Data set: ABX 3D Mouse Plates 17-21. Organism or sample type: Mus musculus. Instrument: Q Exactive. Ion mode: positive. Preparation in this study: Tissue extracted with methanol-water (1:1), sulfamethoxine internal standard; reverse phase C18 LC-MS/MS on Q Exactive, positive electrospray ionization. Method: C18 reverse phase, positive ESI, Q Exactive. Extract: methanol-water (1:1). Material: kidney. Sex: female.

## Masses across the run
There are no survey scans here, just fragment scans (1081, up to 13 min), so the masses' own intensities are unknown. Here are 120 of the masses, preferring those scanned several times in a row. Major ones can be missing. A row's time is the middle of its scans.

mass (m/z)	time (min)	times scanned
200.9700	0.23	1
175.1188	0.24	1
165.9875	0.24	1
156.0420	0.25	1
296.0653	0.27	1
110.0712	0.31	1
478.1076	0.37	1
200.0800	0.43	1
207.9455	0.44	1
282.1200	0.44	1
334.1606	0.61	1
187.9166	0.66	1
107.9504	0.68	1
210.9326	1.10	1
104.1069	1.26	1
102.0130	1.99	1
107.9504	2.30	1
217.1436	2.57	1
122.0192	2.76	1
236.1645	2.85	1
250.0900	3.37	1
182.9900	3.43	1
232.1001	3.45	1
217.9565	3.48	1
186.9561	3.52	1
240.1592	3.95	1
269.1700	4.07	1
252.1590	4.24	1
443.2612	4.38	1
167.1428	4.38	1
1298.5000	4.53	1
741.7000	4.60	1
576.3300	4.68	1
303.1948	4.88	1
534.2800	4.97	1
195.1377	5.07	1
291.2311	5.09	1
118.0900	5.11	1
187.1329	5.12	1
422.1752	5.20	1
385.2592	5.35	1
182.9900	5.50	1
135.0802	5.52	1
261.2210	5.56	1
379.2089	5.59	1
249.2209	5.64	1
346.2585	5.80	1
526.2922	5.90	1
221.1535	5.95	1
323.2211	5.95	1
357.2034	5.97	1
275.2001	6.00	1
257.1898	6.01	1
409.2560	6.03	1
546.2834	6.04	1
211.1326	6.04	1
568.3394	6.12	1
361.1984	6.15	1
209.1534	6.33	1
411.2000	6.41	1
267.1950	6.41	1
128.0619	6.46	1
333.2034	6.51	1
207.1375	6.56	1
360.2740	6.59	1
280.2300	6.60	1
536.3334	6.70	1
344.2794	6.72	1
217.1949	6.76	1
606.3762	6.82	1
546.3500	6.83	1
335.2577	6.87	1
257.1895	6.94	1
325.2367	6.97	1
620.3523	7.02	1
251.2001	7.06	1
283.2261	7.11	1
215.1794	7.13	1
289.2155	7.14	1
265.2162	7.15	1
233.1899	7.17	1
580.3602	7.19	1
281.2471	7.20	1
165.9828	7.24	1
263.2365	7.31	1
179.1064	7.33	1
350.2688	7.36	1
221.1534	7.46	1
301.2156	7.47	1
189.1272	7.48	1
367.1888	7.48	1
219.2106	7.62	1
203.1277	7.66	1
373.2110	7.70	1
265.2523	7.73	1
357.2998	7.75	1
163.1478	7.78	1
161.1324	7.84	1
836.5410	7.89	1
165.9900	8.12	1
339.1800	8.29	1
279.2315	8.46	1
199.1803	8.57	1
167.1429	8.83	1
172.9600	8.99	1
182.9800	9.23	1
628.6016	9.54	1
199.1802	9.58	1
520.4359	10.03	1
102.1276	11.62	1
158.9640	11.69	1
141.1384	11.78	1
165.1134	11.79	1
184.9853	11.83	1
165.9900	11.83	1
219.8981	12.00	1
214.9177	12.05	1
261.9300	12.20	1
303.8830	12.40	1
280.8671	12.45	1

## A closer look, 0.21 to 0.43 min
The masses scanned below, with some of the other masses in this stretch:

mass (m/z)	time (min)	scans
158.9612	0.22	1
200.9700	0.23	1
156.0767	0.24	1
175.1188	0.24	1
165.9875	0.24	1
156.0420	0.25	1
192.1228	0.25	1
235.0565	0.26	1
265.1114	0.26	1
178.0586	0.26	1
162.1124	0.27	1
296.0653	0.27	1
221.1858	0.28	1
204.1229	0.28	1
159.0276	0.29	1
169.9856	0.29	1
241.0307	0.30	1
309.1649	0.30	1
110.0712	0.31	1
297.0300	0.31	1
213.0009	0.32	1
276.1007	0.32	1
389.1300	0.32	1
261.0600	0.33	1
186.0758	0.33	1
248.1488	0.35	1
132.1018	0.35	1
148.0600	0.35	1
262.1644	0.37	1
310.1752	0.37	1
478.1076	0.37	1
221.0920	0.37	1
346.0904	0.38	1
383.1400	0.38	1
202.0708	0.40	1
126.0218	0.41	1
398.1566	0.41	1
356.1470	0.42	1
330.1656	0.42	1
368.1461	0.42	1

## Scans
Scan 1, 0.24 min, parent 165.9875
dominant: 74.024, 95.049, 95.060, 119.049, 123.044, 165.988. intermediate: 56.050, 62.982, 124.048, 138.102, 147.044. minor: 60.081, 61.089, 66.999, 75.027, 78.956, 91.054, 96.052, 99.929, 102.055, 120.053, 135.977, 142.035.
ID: Unassigned.

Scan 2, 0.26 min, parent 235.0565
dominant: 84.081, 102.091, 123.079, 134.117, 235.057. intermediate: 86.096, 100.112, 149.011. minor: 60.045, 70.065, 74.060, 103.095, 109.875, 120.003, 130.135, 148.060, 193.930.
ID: Ion formula C6H13KN4NaO2+; adduct and structure open. Another ion of the same compound would help confirm this. Confidence 0.95.
Assigned peaks:
235.057 precursor
149.011 C5H6KN2O+
102.091 C5H12NO+ (loss of CHKN3NaO)
86.096 C5H12N+ (loss of CHKN3NaO2)
84.081 C5H10N+ (loss of CH3KN3NaO2)
74.060 C3H8NO+ (loss of C3H5KN3NaO)
70.065 C4H8N+ (loss of C2H5KN3NaO2)
60.045 C2H6NO+ (loss of C4H7KN3NaO)

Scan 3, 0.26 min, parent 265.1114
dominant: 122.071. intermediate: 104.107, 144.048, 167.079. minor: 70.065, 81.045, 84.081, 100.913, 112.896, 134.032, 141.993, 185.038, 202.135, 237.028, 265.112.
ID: Ion formula C12H17N4OS+; adduct and structure open. Confidence 1.00. Class: Diazines.
Assigned peaks:
265.112 precursor
144.048 C6H10NOS+ (loss of C6H7N3)
122.071 C6H8N3+ (loss of C6H9NOS)

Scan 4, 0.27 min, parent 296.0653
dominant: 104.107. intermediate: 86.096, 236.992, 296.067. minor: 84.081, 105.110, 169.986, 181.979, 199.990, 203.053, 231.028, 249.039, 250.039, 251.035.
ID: [M+K]+ of C8H20NO6P, probably Glycero-3-phosphocholine, C[N+](C)(C)CCOP(=O)([O-])OCC(O)CO. Confidence 0.82. Class: Glycerophospholipids.
Candidates for C8H20NO6P [M+K]+, with the chance of each:
Glycero-3-phosphocholine, C[N+](C)(C)CCOP(=O)([O-])OCC(O)CO, p=0.82
something else, p=0.18
Assigned peaks:
296.067 precursor
236.992 C5H11KO6P+ (*CCOP(=O)([O-])OCC(O)CO)
104.107 C5H14NO+ choline
86.096 C5H12N+

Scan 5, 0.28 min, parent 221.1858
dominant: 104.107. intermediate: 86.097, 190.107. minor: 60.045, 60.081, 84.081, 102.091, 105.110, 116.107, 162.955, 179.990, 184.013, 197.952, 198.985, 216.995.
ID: Small ions: 104.107 C5H14NO+, 86.097 C5H12N+, 60.045 C2H6NO+. Often a marker: 104.107 (choline); isomers are possible. Tentative formulas, best first: C10H25N2O3+, score 0.28.

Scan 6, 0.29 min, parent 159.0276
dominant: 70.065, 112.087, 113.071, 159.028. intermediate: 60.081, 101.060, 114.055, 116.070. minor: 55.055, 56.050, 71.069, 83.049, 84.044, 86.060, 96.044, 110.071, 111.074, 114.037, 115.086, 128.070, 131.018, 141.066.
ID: Tentative composition C5H4N4NaO+. May be an in-source fragment. Some main peaks are unassigned, so the spectrum may be mixed.

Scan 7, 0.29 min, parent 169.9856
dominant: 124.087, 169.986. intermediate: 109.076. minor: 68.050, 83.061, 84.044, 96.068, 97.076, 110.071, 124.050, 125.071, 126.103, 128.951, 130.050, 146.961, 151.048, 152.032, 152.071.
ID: Reads as inorganic or metal-containing ion. This scan alone may not settle the call. Confidence 0.78.

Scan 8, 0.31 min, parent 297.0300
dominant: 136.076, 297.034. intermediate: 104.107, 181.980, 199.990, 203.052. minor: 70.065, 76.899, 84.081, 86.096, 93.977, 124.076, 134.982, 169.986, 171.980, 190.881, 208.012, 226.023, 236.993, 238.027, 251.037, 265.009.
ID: Small ions: 86.096 C5H12N+, 84.081 C5H10N+.

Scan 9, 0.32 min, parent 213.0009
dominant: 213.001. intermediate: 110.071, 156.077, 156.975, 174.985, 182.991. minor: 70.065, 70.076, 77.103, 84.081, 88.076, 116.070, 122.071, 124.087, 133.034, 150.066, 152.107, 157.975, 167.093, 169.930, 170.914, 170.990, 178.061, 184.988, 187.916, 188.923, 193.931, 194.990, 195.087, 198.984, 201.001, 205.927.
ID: Reads as metal adduct ion. Confidence 0.59.

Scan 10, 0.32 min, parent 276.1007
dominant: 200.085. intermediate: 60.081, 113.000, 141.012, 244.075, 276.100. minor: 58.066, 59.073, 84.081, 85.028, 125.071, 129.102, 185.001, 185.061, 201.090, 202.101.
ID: Losses from the precursor: CH4O to 244.075. Small ions: 85.028 C4H5O2+, 60.081 C3H10N+, 58.066 C3H8N+. Tentative formulas, best first: C10H18N3O4S+, score 0.46.

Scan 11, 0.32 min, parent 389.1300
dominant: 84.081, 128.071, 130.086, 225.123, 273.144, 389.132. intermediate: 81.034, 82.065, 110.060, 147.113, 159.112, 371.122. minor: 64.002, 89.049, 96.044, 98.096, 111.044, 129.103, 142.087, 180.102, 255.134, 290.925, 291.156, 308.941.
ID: Ion C12H26N2O10P+, likely [M+H]+ of C12H25N2O10P; structure open. Confidence 0.83.
Assigned peaks:
389.132 precursor
371.122 C12H24N2O9P+ (loss of H2O)
225.123 C11H17N2O3+
159.112 C7H15N2O2+
147.113 C6H15N2O2+
130.086 C6H12NO2+
129.103 C6H13N2O+
128.071 C6H10NO2+
111.044 C6H7O2+
110.060 C6H8NO+
98.096 C6H12N+
96.044 C5H6NO+
84.081 C5H10N+
82.065 C5H8N+
81.034 C5H5O+

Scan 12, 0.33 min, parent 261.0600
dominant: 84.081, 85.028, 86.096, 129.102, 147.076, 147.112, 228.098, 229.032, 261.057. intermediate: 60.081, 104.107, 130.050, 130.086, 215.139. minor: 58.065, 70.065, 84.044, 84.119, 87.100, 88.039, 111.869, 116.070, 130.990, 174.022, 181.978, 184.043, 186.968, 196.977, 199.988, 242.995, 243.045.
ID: Losses from the precursor: C6H8O6 to 85.028. Small ions: 130.050 C5H8NO3+, 88.039 C3H6NO2+, 85.028 C4H5O2+, 84.044 C4H6NO+, 70.065 C4H8N+, 60.081 C3H10N+, 58.065 C3H8N+. Often a marker: 85.028 (the acylcarnitine marker); isomers are possible.

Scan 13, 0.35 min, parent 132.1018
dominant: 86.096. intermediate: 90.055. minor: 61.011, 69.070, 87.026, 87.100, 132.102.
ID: [M+H]+ of C6H13NO2; a weak lead is Leucine, CC(C)CC(N)C(=O)O or something close to it. Confidence 0.55. Class: Carboxylic acids and derivatives.
Assigned peaks:
132.102 precursor
90.055 C3H8NO2+ (loss of C3H6)
86.096 C5H12N+ (loss of CH2O2)

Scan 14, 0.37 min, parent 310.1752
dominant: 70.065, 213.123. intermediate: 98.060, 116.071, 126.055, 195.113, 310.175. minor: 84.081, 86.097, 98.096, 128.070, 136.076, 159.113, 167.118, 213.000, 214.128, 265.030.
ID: Likely Pro-Pro-Pro, O=C(O)C1CCCN1C(=O)C1CCCN1C(=O)C1CCCN1 or a close isomer (C15H23N3O4, [M+H]+). Confidence 0.78. Class: Polypeptides.
Assigned peaks:
310.175 precursor
213.123 C10H17N2O3+ (loss of C5H7NO)
195.113 C10H15N2O2+ (loss of C5H9NO2)
136.076 C8H10NO+ (loss of C7H14N2O3)
128.070 C6H10NO2+ (loss of C9H14N2O2)
126.055 C6H8NO2+ (loss of C9H16N2O2)
116.071 C5H10NO2+ (loss of C10H14N2O2)
98.060 C5H8NO+
84.081 C5H10N+
70.065 C4H8N+

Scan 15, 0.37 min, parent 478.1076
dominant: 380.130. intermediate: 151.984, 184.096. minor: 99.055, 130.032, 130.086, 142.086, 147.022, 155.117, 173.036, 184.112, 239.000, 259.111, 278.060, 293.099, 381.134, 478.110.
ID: Losses from the precursor: H3PO4 to 380.130. Small ions: 142.086 C7H12NO2+.

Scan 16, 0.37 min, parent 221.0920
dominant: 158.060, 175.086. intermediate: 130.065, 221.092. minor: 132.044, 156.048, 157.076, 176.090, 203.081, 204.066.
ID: [M+H]+ of C11H12N2O3; best candidate, uncertain: Oxindolylalanine, NC(CC1C(=O)Nc2ccccc21)C(=O)O. Confidence 0.64. Class: Indoles and derivatives.
Candidates for C11H12N2O3 [M+H]+, with the chance of each:
Oxindolylalanine, NC(CC1C(=O)Nc2ccccc21)C(=O)O, p=0.64
O=C(O)C1CC2c3ccccc3NOC2N1, p=0.04
2-(3-amino-2-oxo-3,4-dihydro-1H-quinolin-4-yl)acetic acid, NC1C(=O)Nc2ccccc2C1CC(=O)O, p=0.04
O=C(O)C1CC2(O)c3ccccc3NC2N1, p=0.03
something else, p=0.25
Assigned peaks:
221.092 precursor
203.081 C11H11N2O2+ (loss of H2O)
175.086 C10H11N2O+ (loss of CH2O2)
158.060 C10H8NO+ (loss of CH5NO2)
157.076 C10H9N2+ (loss of CH2O2 + H2O)
132.044 C8H6NO+ (loss of C3H7NO2)
130.065 C9H8N+ (loss of C2H5NO3)

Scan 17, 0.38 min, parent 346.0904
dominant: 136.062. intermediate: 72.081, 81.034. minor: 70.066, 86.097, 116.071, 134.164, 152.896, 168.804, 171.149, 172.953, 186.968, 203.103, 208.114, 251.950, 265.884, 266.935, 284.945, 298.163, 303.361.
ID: [M+H]+ of C11H16N5O6P; a weak lead is COP(=O)(O)OCC1OC(n2cnc3c(N)ncnc32)CC1O or something close to it. Confidence 0.51. Class: Purine nucleotides.
Candidates for C11H16N5O6P [M+H]+, with the chance of each:
COP(=O)(O)OCC1OC(n2cnc3c(N)ncnc32)CC1O, p=0.13
COC1CC(n2cnc3c(N)ncnc32)OC1COP(=O)(O)O, p=0.13
something else, p=0.74
Assigned peaks:
136.062 C5H6N5+
81.034 C5H5O+
72.081 C4H10N+
70.066 C4H8N+

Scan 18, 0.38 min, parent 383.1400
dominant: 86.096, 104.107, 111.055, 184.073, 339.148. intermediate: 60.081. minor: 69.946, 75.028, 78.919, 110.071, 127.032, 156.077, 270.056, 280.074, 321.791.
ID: Small ions: 111.055 C5H7N2O+, 110.071 C5H8N3+, 104.107 C5H14NO+, 86.096 C5H12N+, 60.081 C3H10N+. Often a marker: 104.107 (choline); isomers are possible.

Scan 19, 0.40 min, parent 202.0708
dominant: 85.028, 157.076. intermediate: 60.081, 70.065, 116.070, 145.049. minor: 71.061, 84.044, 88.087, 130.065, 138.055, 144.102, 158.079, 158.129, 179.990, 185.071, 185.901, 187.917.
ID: Tentative composition C8H12NO5+. Confidence 0.84.
Assigned peaks:
145.049 C6H9O4+ (loss of C2H3NO)
116.070 C5H10NO2+ (loss of C3H2O3)
85.028 C4H5O2+ (loss of C4H7NO3)
84.044 C4H6NO+ (loss of C4H6O4)
70.065 C4H8N+ (loss of C4H4O5)

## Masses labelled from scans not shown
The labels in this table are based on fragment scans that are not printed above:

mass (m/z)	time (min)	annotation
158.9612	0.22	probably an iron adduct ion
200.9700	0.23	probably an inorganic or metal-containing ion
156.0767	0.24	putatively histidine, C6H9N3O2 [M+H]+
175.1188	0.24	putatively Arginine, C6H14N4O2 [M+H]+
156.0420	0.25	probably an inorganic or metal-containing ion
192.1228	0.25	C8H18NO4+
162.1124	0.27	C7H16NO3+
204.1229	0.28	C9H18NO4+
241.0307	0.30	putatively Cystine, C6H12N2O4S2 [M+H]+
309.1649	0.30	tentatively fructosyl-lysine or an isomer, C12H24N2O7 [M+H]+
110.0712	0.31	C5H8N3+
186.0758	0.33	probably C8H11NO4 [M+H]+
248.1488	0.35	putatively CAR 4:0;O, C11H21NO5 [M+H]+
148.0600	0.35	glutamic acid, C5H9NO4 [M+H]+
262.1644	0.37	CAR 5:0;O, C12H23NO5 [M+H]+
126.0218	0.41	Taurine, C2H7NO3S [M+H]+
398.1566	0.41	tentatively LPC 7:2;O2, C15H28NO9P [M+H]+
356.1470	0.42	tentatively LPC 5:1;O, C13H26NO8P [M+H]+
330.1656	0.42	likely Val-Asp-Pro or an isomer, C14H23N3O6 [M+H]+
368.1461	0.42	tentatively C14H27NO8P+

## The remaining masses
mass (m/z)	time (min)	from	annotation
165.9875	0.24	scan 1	no label
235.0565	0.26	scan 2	probably C6H13KN4NaO2+
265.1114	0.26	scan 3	C12H17N4OS+
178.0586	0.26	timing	probably [M+Na]+ of the molecule that gives 156.0767 (putatively histidine)
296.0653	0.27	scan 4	likely Glycero-3-phosphocholine, C8H20NO6P [M+K]+
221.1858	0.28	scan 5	no label
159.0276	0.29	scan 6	tentatively C5H4N4NaO+ (the spectrum may be mixed)
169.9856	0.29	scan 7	probably an inorganic or metal-containing ion
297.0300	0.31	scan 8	no label
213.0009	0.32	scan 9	probably a metal adduct ion
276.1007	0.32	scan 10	no label
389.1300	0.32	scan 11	probably C12H25N2O10P [M+H]+
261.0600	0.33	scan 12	no label
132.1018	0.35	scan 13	tentatively Leucine or an isomer, C6H13NO2 [M+H]+
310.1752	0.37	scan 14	likely Pro-Pro-Pro or an isomer, C15H23N3O4 [M+H]+
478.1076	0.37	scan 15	no label
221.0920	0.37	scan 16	tentatively Oxindolylalanine, C11H12N2O3 [M+H]+
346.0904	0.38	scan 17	tentatively COP(=O)(O)OCC1OC(n2cnc3c(N)ncnc32)CC1O or an isomer, C11H16N5O6P [M+H]+
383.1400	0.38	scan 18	no label
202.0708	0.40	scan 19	tentatively C8H12NO5+

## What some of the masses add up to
- At 0.24 min, 2 masses probably come from one molecule, putatively histidine (C6H9N3O2): 156.0767 [M+H]+ and 178.0586 [M+Na]+.